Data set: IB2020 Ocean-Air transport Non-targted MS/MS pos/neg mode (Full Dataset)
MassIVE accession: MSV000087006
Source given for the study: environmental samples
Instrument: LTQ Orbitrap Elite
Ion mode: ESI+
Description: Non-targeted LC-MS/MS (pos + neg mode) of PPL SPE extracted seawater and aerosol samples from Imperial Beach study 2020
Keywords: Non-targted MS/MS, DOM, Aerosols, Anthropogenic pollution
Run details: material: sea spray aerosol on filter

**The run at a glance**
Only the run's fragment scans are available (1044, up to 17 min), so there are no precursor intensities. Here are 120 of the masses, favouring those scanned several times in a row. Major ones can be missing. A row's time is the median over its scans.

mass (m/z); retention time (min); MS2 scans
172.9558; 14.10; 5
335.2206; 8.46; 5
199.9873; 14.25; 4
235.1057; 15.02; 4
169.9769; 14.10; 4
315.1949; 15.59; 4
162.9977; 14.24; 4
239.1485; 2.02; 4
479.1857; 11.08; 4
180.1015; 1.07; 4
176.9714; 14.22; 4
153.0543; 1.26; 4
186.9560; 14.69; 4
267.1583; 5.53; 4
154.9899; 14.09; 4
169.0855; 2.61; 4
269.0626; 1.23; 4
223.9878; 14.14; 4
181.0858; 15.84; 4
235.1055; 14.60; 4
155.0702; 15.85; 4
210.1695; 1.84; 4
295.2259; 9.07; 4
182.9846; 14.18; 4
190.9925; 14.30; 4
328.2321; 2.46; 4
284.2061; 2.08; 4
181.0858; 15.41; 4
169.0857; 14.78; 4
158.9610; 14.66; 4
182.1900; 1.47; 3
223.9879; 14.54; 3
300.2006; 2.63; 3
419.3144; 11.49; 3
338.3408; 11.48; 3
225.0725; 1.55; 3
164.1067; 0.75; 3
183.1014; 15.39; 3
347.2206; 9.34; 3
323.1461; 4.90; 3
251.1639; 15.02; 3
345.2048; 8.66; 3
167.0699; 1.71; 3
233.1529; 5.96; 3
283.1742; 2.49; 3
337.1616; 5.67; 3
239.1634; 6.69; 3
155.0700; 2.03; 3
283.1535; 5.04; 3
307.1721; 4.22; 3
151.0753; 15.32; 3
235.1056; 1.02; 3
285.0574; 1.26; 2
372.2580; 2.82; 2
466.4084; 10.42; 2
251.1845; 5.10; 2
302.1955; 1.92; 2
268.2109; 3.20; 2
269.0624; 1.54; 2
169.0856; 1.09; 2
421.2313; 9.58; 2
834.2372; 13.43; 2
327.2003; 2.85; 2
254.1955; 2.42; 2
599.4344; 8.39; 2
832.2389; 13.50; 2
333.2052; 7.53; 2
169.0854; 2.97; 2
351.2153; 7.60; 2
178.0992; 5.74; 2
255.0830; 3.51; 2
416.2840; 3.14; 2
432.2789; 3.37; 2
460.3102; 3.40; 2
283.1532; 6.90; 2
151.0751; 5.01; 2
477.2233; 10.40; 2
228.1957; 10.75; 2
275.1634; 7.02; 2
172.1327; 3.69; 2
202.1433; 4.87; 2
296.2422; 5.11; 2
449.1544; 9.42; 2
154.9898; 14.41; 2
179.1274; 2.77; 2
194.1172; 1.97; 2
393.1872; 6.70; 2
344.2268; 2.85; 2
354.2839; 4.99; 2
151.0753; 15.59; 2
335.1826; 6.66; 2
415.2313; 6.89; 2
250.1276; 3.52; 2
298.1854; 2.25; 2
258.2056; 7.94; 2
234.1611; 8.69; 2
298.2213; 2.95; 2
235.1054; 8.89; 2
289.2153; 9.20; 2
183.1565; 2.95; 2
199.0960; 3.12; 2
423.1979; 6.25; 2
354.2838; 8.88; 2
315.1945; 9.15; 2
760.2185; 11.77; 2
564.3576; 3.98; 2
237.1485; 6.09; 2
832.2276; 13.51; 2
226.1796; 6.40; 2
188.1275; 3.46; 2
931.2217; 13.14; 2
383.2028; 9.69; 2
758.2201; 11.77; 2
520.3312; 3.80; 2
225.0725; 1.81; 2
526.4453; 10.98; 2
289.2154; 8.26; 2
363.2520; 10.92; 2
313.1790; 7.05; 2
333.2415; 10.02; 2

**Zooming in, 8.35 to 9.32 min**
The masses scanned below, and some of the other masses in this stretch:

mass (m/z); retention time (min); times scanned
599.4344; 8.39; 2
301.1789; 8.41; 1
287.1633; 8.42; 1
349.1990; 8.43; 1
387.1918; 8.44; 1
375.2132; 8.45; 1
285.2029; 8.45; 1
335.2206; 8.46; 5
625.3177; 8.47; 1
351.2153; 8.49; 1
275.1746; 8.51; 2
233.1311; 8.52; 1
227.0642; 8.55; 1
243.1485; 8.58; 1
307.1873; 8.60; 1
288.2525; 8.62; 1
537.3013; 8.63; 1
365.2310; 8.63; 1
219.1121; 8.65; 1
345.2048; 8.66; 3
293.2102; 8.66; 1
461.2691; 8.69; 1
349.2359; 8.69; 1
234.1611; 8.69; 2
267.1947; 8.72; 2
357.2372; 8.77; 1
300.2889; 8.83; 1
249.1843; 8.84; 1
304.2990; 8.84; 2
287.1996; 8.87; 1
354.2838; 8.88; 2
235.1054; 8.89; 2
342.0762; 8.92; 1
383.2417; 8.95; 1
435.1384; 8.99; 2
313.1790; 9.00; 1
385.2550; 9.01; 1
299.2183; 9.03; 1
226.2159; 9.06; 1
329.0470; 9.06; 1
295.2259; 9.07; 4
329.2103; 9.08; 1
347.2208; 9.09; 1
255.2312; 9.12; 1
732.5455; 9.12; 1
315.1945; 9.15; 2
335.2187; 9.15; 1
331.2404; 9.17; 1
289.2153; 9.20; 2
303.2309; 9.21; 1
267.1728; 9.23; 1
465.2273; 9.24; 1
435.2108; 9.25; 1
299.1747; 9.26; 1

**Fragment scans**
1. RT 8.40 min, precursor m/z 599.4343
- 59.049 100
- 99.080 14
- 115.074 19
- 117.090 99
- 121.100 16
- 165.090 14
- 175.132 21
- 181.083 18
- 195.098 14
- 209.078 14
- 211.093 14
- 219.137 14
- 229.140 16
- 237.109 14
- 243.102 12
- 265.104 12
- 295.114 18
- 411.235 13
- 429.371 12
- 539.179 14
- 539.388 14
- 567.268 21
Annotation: Tentatively PPG (10), CC(O)COC(C)COC(C)COC(C)COC(C)COC(C)COC(C)COC(C)COC(C)COC(C)CO (C30H62O11, [M+H]+). Estimated probability 0.52. Class: Organooxygen compounds.
Possible structures for C30H62O11 [M+H]+ (probability):
  52% PPG (10), CC(O)COC(C)COC(C)COC(C)COC(C)COC(C)COC(C)COC(C)COC(C)COC(C)CO
  16% CC(O)COC(C)COC(C)COC(C)COC(C)COCC(C)OCC(C)OCC(C)OCC(C)OCC(C)O
  32% something else
Peaks:
  59.049 C3H7O+
  99.080 C6H11O+
  115.074 C6H11O2+
  117.090 C6H13O2+
  121.100 C9H13+
  165.090 C10H13O2+
  175.132 C9H19O3+
  219.137 C14H19O2+

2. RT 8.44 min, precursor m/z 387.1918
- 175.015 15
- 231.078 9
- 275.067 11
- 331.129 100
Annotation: Ion formula probably C21H27N2O5+. This scan alone may not settle the call.

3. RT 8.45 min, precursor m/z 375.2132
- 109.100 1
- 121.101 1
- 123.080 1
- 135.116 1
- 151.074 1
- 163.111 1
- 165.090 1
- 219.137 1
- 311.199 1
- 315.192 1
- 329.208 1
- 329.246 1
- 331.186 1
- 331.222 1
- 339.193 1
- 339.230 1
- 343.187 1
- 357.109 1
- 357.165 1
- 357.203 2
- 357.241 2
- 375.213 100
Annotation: Likely formula C20H32O5 ([M+Na]+, ion C20H32NaO5+). Estimated probability 0.74.
Possible structures for C20H32O5 [M+Na]+ (probability):
  25% Thromboxane A2, CCCCCC(O)C=CC1OC2CC(O2)C1CC=CCCCC(=O)O
  75% something else
Peaks:
  109.100 C8H13+
  121.101 C9H13+
  123.080 C8H11O+
  135.116 C10H15+
  151.074 C9H11O2+
  163.111 C11H15O+
  165.090 C10H13O2+
  219.137 C14H19O2+ (C6H13NaO3 lost)
  315.192 C18H28NaO3+ (C2H4O2 lost)
  329.208 C19H30NaO3+ (CH2O2 lost)
  331.222 C19H32NaO3+ (CO2 lost)
  343.187 C19H28NaO4+ (CH4O lost)
  357.203 C20H30NaO4+ (H2O lost)
  375.213 C20H32NaO5+ precursor

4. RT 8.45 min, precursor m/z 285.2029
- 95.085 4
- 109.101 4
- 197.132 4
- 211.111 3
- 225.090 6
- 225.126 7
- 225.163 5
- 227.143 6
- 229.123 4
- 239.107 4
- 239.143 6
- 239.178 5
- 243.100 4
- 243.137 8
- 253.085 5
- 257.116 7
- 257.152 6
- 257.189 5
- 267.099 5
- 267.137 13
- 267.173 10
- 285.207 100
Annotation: Formula: undetermined. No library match.

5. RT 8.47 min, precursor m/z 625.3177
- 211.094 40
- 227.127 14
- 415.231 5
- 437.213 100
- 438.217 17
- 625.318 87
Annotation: Ion formula probably C30H50NaO12+.
Peaks:
  211.094 C9H16NaO4+
  227.127 C12H19O4+
  415.231 C21H35O8+
  437.213 C21H34NaO8+ (C9H16O4 lost)
  625.318 C30H50NaO12+ precursor

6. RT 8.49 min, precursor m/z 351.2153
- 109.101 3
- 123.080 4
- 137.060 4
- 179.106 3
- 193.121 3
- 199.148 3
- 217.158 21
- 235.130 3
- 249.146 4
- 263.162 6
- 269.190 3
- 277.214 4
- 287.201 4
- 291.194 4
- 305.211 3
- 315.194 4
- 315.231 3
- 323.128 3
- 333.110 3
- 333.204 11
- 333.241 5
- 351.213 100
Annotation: Neutral losses: H2O to 333.204, 2 H2O to 315.194, C2H4O2 to 291.194, C2H2O3 to 277.214. Low-mass fragments fit 137.060 C8H9O2+, 123.080 C8H11O+, 109.101 C8H13+. Formula: undetermined. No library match.

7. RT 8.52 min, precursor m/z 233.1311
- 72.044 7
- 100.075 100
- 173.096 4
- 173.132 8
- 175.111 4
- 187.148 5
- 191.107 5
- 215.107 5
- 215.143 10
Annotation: Low-mass fragments fit 100.075 C5H10NO+, 72.044 C3H6NO+. Formula: undetermined. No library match.

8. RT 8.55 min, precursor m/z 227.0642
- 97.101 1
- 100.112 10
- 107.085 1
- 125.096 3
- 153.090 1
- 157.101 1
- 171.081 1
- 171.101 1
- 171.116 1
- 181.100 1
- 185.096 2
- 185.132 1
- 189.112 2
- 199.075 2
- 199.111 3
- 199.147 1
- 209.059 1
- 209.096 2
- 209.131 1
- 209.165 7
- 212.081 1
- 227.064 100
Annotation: Formula: undetermined. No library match.

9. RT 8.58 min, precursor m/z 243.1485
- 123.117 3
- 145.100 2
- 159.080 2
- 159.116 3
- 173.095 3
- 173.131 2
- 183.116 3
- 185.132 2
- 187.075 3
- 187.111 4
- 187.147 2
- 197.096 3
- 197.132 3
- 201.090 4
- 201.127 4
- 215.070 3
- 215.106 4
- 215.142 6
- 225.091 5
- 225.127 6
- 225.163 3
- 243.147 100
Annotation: Low-mass fragments fit 173.131 C13H17+, 159.116 C12H15+, 145.100 C11H13+, 123.117 C9H15+. Formula: undetermined. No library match.

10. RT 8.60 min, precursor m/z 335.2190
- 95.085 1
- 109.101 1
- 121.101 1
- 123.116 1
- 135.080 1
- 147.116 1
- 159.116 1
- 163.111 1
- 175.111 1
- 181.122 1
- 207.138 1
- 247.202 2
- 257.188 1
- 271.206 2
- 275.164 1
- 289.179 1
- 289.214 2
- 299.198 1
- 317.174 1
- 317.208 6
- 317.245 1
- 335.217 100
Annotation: Likely formula C18H32O4 ([M+Na]+, ion C18H32NaO4+). This scan alone may not settle the call. Estimated probability 0.89.
Peaks:
  95.085 C7H11+
  109.101 C8H13+
  121.101 C9H13+
  123.116 C9H15+
  135.080 C9H11O+
  147.116 C11H15+
  159.116 C12H15+
  163.111 C11H15O+
  175.111 C12H15O+
  181.122 C11H17O2+ (C7H15NaO2 lost)
  207.138 C13H19O2+
  247.202 C15H28NaO+ (C3H4O3 lost)
  257.188 C18H25O+
  317.208 C18H30NaO3+ (H2O lost)
  335.217 C18H32NaO4+ precursor

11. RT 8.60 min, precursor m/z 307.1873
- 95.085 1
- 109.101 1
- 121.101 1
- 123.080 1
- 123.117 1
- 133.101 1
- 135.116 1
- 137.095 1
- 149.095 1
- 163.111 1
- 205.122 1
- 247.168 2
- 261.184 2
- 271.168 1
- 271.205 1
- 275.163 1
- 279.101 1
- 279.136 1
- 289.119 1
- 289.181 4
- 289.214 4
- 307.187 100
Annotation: Low-mass fragments fit 137.095 C9H13O+, 135.116 C10H15+, 123.117 C9H15+, 123.080 C8H11O+, 121.101 C9H13+, 109.101 C8H13+, 95.085 C7H11+. Formula: undetermined. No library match.

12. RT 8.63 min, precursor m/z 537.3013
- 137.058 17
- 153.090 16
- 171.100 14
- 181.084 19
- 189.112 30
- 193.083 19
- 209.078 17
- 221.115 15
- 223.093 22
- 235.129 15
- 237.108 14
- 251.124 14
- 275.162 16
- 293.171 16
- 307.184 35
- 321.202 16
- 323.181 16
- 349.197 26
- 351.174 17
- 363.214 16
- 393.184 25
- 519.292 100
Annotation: Formula: undetermined. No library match.

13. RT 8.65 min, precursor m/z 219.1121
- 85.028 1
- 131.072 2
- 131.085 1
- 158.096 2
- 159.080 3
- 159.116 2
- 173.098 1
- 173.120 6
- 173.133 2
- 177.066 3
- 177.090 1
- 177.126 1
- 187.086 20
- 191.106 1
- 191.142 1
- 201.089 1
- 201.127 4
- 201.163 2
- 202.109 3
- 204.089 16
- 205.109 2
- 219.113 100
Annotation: Likely formula C12H14N2O2 ([M+H]+, ion C12H15N2O2+). Estimated probability 0.88.
Possible structures for C12H14N2O2 [M+H]+ (probability):
  13% 1,3,3-trimethyl-2-methylidene-5-nitroindole, C=C1N(C)c2ccc([N+](=O)[O-])cc2C1(C)C
  11% 2,2,4-trimethyl-6-nitro-1H-quinoline, CC1=CC(C)(C)Nc2ccc([N+](=O)[O-])cc21
  76% something else
Peaks:
  85.028 C4H5O2+ (C8H10N2 lost)
  131.085 C10H11+ (C2H4N2O2 lost)
  158.096 C11H12N+ (CH3NO2 lost)
  159.080 C11H11O+ (CH4N2O lost)
  177.066 C9H9N2O2+ (C3H6 lost)
  177.090 C11H13O2+ (CH2N2 lost)
  187.086 C11H11N2O+ (CH4O lost)
  202.109 C12H14N2O+•
  204.089 C11H12N2O2+•
  219.113 C12H15N2O2+ precursor

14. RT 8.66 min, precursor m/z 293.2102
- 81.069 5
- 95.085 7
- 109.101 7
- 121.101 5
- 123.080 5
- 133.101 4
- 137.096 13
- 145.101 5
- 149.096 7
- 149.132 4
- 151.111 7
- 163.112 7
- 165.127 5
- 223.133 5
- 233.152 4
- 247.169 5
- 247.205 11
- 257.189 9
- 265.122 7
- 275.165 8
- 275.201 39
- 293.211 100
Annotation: Composition C18H29O3+; not identified further. Estimated probability 1.00.
Possible structures for C18H28O3 [M+H]+ (probability):
  8% FA 18:4+1O, CCC=CCC1C(=O)C=CC1CCCCCCCC(=O)O
  92% something else
Peaks:
  81.069 C6H9+
  95.085 C7H11+ (C11H18O3 lost)
  109.101 C8H13+ (C10H16O3 lost)
  121.101 C9H13+ (C9H16O3 lost)
  123.080 C8H11O+ (C10H18O2 lost)
  133.101 C10H13+ (C8H16O3 lost)
  137.096 C9H13O+ (C9H16O2 lost)
  145.101 C11H13+ (C7H16O3 lost)
  149.096 C10H13O+ (C8H16O2 lost)
  149.132 C11H17+ (C7H12O3 lost)
  151.111 C10H15O+ (C8H14O2 lost)
  163.112 C11H15O+ (C7H14O2 lost)
  165.127 C11H17O+ (C7H12O2 lost)
  223.133 C13H19O3+ (C5H10 lost)
  233.152 C15H21O2+ (C3H8O lost)
  247.169 C16H23O2+ (C2H6O lost)
  247.205 C17H27O+ (CH2O2 lost)
  257.189 C18H25O+ (2 H2O lost)
  293.211 C18H29O3+ precursor

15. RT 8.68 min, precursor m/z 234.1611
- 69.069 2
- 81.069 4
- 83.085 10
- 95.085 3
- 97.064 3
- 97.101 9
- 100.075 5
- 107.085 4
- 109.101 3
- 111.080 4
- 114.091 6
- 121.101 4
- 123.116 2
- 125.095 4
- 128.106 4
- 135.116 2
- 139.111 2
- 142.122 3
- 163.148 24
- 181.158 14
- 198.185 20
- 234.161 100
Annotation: Ion formula probably C12H25ClNO+. Estimated probability 0.79.
Peaks:
  69.069 C5H9+ (C7H16ClNO lost)
  81.069 C6H9+
  83.085 C6H11+ (C6H14ClNO lost)
  95.085 C7H11+
  97.064 C6H9O+
  97.101 C7H13+ (C5H12ClNO lost)
  100.075 C5H10NO+ (C7H15Cl lost)
  107.085 C8H11+
  109.101 C8H13+
  111.080 C7H11O+
  114.091 C6H12NO+ (C6H13Cl lost)
  121.101 C9H13+
  123.116 C9H15+
  125.095 C8H13O+
  128.106 C7H14NO+ (C5H11Cl lost)
  142.122 C8H16NO+ (C4H9Cl lost)
  198.185 C12H24NO+ (HCl lost)
  234.161 C12H25ClNO+ precursor

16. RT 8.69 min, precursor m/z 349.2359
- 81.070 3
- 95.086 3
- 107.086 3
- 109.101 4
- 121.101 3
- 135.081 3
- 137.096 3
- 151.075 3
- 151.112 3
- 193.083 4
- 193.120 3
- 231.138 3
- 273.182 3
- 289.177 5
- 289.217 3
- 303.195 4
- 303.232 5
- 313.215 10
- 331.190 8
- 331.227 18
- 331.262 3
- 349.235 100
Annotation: Composition C21H33O4+; not identified further. Estimated probability 0.99.
Peaks:
  81.070 C6H9+
  95.086 C7H11+
  107.086 C8H11+
  109.101 C8H13+
  121.101 C9H13+
  135.081 C9H11O+
  137.096 C9H13O+
  151.075 C9H11O2+ (C12H22O2 lost)
  151.112 C10H15O+ (C11H18O3 lost)
  231.138 C15H19O2+ (C6H14O2 lost)
  303.195 C19H27O3+ (C2H6O lost)
  313.215 C21H29O2+ (2 H2O lost)
  349.235 C21H33O4+ precursor

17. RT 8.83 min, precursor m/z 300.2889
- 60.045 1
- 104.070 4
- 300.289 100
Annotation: Likely formula C18H37NO2 ([M+H]+, ion C18H38NO2+). This scan alone may not settle the call. Estimated probability 0.73.
Peaks:
  60.045 C2H6NO+
  104.070 C4H10NO2+ (C14H28 lost)
  300.289 C18H38NO2+ precursor

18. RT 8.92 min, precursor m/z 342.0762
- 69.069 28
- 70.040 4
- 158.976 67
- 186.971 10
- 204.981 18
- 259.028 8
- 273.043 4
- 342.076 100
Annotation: C15H17Cl2N3O2, seen as [M+H]+. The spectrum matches Propiconazole, CCCC1COC(Cn2cncn2)(c2ccc(Cl)cc2Cl)O1 (MSI level 2).
Peaks:
  69.069 C5H9+
  158.976 C7H5Cl2+ (C8H13N3O2 lost)
  186.971 C8H5Cl2O+ (C7H13N3O lost)
  204.981 C8H7Cl2O2+ (C7H11N3 lost)
  259.028 C12H13Cl2O2+ (C3H5N3 lost)
  273.043 C13H15Cl2O2+ (C2H3N3 lost)
  342.076 C15H18Cl2N3O2+ precursor

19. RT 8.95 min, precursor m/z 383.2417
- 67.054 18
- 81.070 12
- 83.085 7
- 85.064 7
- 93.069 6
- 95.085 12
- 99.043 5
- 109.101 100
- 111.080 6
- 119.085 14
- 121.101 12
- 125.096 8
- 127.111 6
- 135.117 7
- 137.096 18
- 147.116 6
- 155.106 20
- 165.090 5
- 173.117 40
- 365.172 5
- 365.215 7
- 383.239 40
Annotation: Ion formula probably C21H35O6+. This ion alone may not settle the call. Estimated probability 0.75.
Peaks:
  67.054 C5H7+
  81.070 C6H9+
  83.085 C6H11+
  85.064 C5H9O+
  93.069 C7H9+
  95.085 C7H11+
  99.043 C5H7O2+
  109.101 C8H13+
  111.080 C7H11O+
  119.085 C9H11+
  121.101 C9H13+
  125.096 C8H13O+
  127.111 C8H15O+
  135.117 C10H15+
  137.096 C9H13O+
  147.116 C11H15+
  155.106 C9H15O2+
  165.090 C10H13O2+
  173.117 C9H17O3+
  383.239 C21H35O6+ precursor

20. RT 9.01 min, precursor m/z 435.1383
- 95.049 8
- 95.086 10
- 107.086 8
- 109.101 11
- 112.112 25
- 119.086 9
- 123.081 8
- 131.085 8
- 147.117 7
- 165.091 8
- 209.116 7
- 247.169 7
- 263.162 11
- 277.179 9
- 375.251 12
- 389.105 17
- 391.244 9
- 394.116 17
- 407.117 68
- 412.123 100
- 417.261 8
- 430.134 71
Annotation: Low-mass fragments fit 165.091 C10H13O2+, 131.085 C10H11+, 119.086 C9H11+, 112.112 C7H14N+, 95.086 C7H11+, 95.049 C6H7O+. Formula: undetermined. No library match.

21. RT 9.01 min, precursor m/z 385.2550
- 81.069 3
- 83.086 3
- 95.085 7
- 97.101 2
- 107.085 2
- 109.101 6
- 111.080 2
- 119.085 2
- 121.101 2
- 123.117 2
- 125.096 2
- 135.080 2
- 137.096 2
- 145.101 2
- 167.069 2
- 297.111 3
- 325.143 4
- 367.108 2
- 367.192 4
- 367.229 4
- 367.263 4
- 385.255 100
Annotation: Low-mass fragments fit 145.101 C11H13+, 135.080 C9H11O+, 125.096 C8H13O+, 123.117 C9H15+, 121.101 C9H13+, 119.085 C9H11+, 111.080 C7H11O+, 109.101 C8H13+, 107.085 C8H11+, 97.101 C7H13+, 95.085 C7H11+, 83.086 C6H11+, 81.069 C6H9+. Formula: undetermined. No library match.

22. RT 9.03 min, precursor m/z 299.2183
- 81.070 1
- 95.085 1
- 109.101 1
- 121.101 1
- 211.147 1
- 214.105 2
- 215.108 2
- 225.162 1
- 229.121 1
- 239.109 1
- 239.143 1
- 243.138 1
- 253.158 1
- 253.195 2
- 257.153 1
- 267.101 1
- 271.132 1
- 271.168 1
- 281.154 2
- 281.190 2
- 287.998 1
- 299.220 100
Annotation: Low-mass fragments fit 95.085 C7H11+, 81.070 C6H9+. Formula: undetermined. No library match.

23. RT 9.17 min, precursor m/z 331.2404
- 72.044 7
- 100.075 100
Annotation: Low-mass fragments fit 100.075 C5H10NO+, 72.044 C3H6NO+. Tentative formulas, best first: C17H35N2O2S+, score 0.10. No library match.

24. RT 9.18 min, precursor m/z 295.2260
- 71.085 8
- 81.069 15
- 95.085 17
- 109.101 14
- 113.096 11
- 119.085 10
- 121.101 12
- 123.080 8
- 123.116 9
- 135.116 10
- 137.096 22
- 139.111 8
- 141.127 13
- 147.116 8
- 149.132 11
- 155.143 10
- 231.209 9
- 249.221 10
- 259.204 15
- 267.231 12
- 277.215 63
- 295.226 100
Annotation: Likely formula C18H30O3 ([M+H]+, ion C18H31O3+). Estimated probability 0.83.
Possible structures for C18H30O3 [M+H]+ (probability):
  8% 13-(3-oxocyclopenten-1-yl)tridecanoic acid, O=C(O)CCCCCCCCCCCCC1=CC(=O)CC1
  4% CCCCCC1=C(CCCCCCCC(=O)O)CCC1=O (in silico)
  4% 8-((1R,5S)-2-oxo-5-pentylcyclopent-3-en-1-yl)octanoic acid, CCCCCC1C=CC(=O)C1CCCCCCCC(=O)O
  84% something else
Peaks:
  71.085 C5H11+
  81.069 C6H9+
  95.085 C7H11+
  109.101 C8H13+ (C10H18O3 lost)
  113.096 C7H13O+ (C11H18O2 lost)
  119.085 C9H11+ (C9H20O3 lost)
  121.101 C9H13+ (C9H18O3 lost)
  123.080 C8H11O+ (C10H20O2 lost)
  123.116 C9H15+ (C9H16O3 lost)
  135.116 C10H15+ (C8H16O3 lost)
  137.096 C9H13O+ (C9H18O2 lost)
  139.111 C9H15O+ (C9H16O2 lost)
  141.127 C9H17O+ (C9H14O2 lost)
  147.116 C11H15+ (C7H16O3 lost)
  149.132 C11H17+ (C7H14O3 lost)
  155.143 C10H19O+ (C8H12O2 lost)
  231.209 C17H27+ (CH2O2 + H2O lost)
  249.221 C17H29O+ (CH2O2 lost)
  259.204 C18H27O+ (2 H2O lost)
  267.231 C17H31O2+ (CO lost)
  277.215 C18H29O2+ (H2O lost)
  295.226 C18H31O3+ precursor

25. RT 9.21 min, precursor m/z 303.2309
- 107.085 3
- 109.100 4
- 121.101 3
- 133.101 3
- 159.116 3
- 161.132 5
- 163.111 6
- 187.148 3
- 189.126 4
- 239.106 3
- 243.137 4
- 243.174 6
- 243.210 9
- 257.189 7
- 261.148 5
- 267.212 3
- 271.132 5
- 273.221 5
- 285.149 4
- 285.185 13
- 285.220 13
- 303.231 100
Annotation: Composition C20H31O2+; not identified further. Estimated probability 1.00.
Peaks:
  107.085 C8H11+ (C12H20O2 lost)
  109.100 C8H13+ (C12H18O2 lost)
  121.101 C9H13+ (C11H18O2 lost)
  133.101 C10H13+ (C10H18O2 lost)
  159.116 C12H15+ (C8H16O2 lost)
  161.132 C12H17+ (C8H14O2 lost)
  163.111 C11H15O+ (C9H16O lost)
  187.148 C14H19+ (C6H12O2 lost)
  189.126 C13H17O+ (C7H14O lost)
  243.174 C17H23O+ (C3H8O lost)
  243.210 C18H27+ (C2H4O2 lost)
  257.189 C18H25O+ (C2H6O lost)
  273.221 C19H29O+ (CH2O lost)
  285.220 C20H29O+ (H2O lost)
  303.231 C20H31O2+ precursor

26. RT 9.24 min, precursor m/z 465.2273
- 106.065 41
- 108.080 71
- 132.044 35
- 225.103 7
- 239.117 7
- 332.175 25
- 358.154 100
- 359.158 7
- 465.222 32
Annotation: Likely formula C29H28N4O2 ([M+H]+, ion C29H29N4O2+). Estimated probability 0.98. Class: Benzene and substituted derivatives.
Peaks:
  106.065 C7H8N+
  108.080 C7H10N+
  132.044 C8H6NO+
  239.117 C15H15N2O+
  332.175 C21H22N3O+ (C8H7NO lost)
  358.154 C22H20N3O2+ (C7H9N lost)
  465.222 C29H29N4O2+ precursor

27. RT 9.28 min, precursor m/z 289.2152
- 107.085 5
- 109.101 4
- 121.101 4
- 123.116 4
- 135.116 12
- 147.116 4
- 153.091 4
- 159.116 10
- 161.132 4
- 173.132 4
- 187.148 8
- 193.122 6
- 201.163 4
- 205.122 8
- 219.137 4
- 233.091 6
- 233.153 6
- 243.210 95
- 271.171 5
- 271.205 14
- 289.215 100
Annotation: Composition C19H29O2+; not identified further. Estimated probability 1.00.
Peaks:
  107.085 C8H11+ (C11H18O2 lost)
  109.101 C8H13+ (C11H16O2 lost)
  121.101 C9H13+ (C10H16O2 lost)
  123.116 C9H15+ (C10H14O2 lost)
  135.116 C10H15+ (C9H14O2 lost)
  147.116 C11H15+ (C8H14O2 lost)
  153.091 C9H13O2+ (C10H16 lost)
  159.116 C12H15+ (C7H14O2 lost)
  161.132 C12H17+ (C7H12O2 lost)
  173.132 C13H17+ (C6H12O2 lost)
  187.148 C14H19+ (C5H10O2 lost)
  193.122 C12H17O2+ (C7H12 lost)
  201.163 C15H21+ (C4H8O2 lost)
  205.122 C13H17O2+ (C6H12 lost)
  219.137 C14H19O2+ (C5H10 lost)
  233.153 C15H21O2+ (C4H8 lost)
  243.210 C18H27+ (CH2O2 lost)
  271.205 C19H27O+ (H2O lost)
  289.215 C19H29O2+ precursor

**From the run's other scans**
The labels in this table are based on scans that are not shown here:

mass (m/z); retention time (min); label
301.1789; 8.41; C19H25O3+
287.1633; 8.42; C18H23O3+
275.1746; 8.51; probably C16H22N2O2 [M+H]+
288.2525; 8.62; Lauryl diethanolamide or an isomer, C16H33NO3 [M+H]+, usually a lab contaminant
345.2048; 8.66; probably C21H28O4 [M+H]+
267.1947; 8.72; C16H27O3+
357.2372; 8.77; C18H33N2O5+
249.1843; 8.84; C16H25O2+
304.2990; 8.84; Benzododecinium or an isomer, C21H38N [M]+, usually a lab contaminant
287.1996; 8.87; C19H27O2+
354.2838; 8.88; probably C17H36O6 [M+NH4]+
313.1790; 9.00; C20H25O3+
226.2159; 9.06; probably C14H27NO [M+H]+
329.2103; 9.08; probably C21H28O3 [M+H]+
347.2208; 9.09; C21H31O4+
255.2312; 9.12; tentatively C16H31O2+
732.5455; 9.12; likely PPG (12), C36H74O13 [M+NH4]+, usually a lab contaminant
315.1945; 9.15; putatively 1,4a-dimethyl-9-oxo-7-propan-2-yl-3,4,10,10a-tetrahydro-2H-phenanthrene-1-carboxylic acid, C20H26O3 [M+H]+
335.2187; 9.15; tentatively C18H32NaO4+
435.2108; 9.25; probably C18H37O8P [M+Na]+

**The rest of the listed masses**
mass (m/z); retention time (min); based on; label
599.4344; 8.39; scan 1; tentatively PPG (10), C30H62O11 [M+H]+, usually a lab contaminant
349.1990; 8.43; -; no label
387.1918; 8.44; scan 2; tentatively C21H27N2O5+
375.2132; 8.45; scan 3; probably C20H32O5 [M+Na]+
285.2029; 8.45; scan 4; no label
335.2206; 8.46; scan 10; probably C18H32O4 [M+Na]+
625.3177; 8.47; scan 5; tentatively C30H50NaO12+
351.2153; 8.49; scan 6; no label
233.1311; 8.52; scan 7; no label
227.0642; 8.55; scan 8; no label
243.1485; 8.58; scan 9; no label
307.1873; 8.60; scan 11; no label
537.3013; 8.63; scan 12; no label
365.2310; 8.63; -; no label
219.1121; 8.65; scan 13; probably C12H14N2O2 [M+H]+
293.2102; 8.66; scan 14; C18H29O3+
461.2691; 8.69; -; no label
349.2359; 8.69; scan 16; C21H33O4+
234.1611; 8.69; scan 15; tentatively C12H25ClNO+
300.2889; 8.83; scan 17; probably C18H37NO2 [M+H]+
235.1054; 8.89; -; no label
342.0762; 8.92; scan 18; putatively Propiconazole, C15H17Cl2N3O2 [M+H]+
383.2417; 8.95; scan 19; tentatively C21H35O6+
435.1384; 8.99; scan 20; no label
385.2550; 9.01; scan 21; no label
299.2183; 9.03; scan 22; no label
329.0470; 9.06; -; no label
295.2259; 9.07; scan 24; probably C18H30O3 [M+H]+
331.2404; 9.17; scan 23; no label
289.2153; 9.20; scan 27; C19H29O2+
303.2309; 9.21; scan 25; C20H31O2+
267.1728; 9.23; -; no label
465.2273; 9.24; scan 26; probably C29H28N4O2 [M+H]+
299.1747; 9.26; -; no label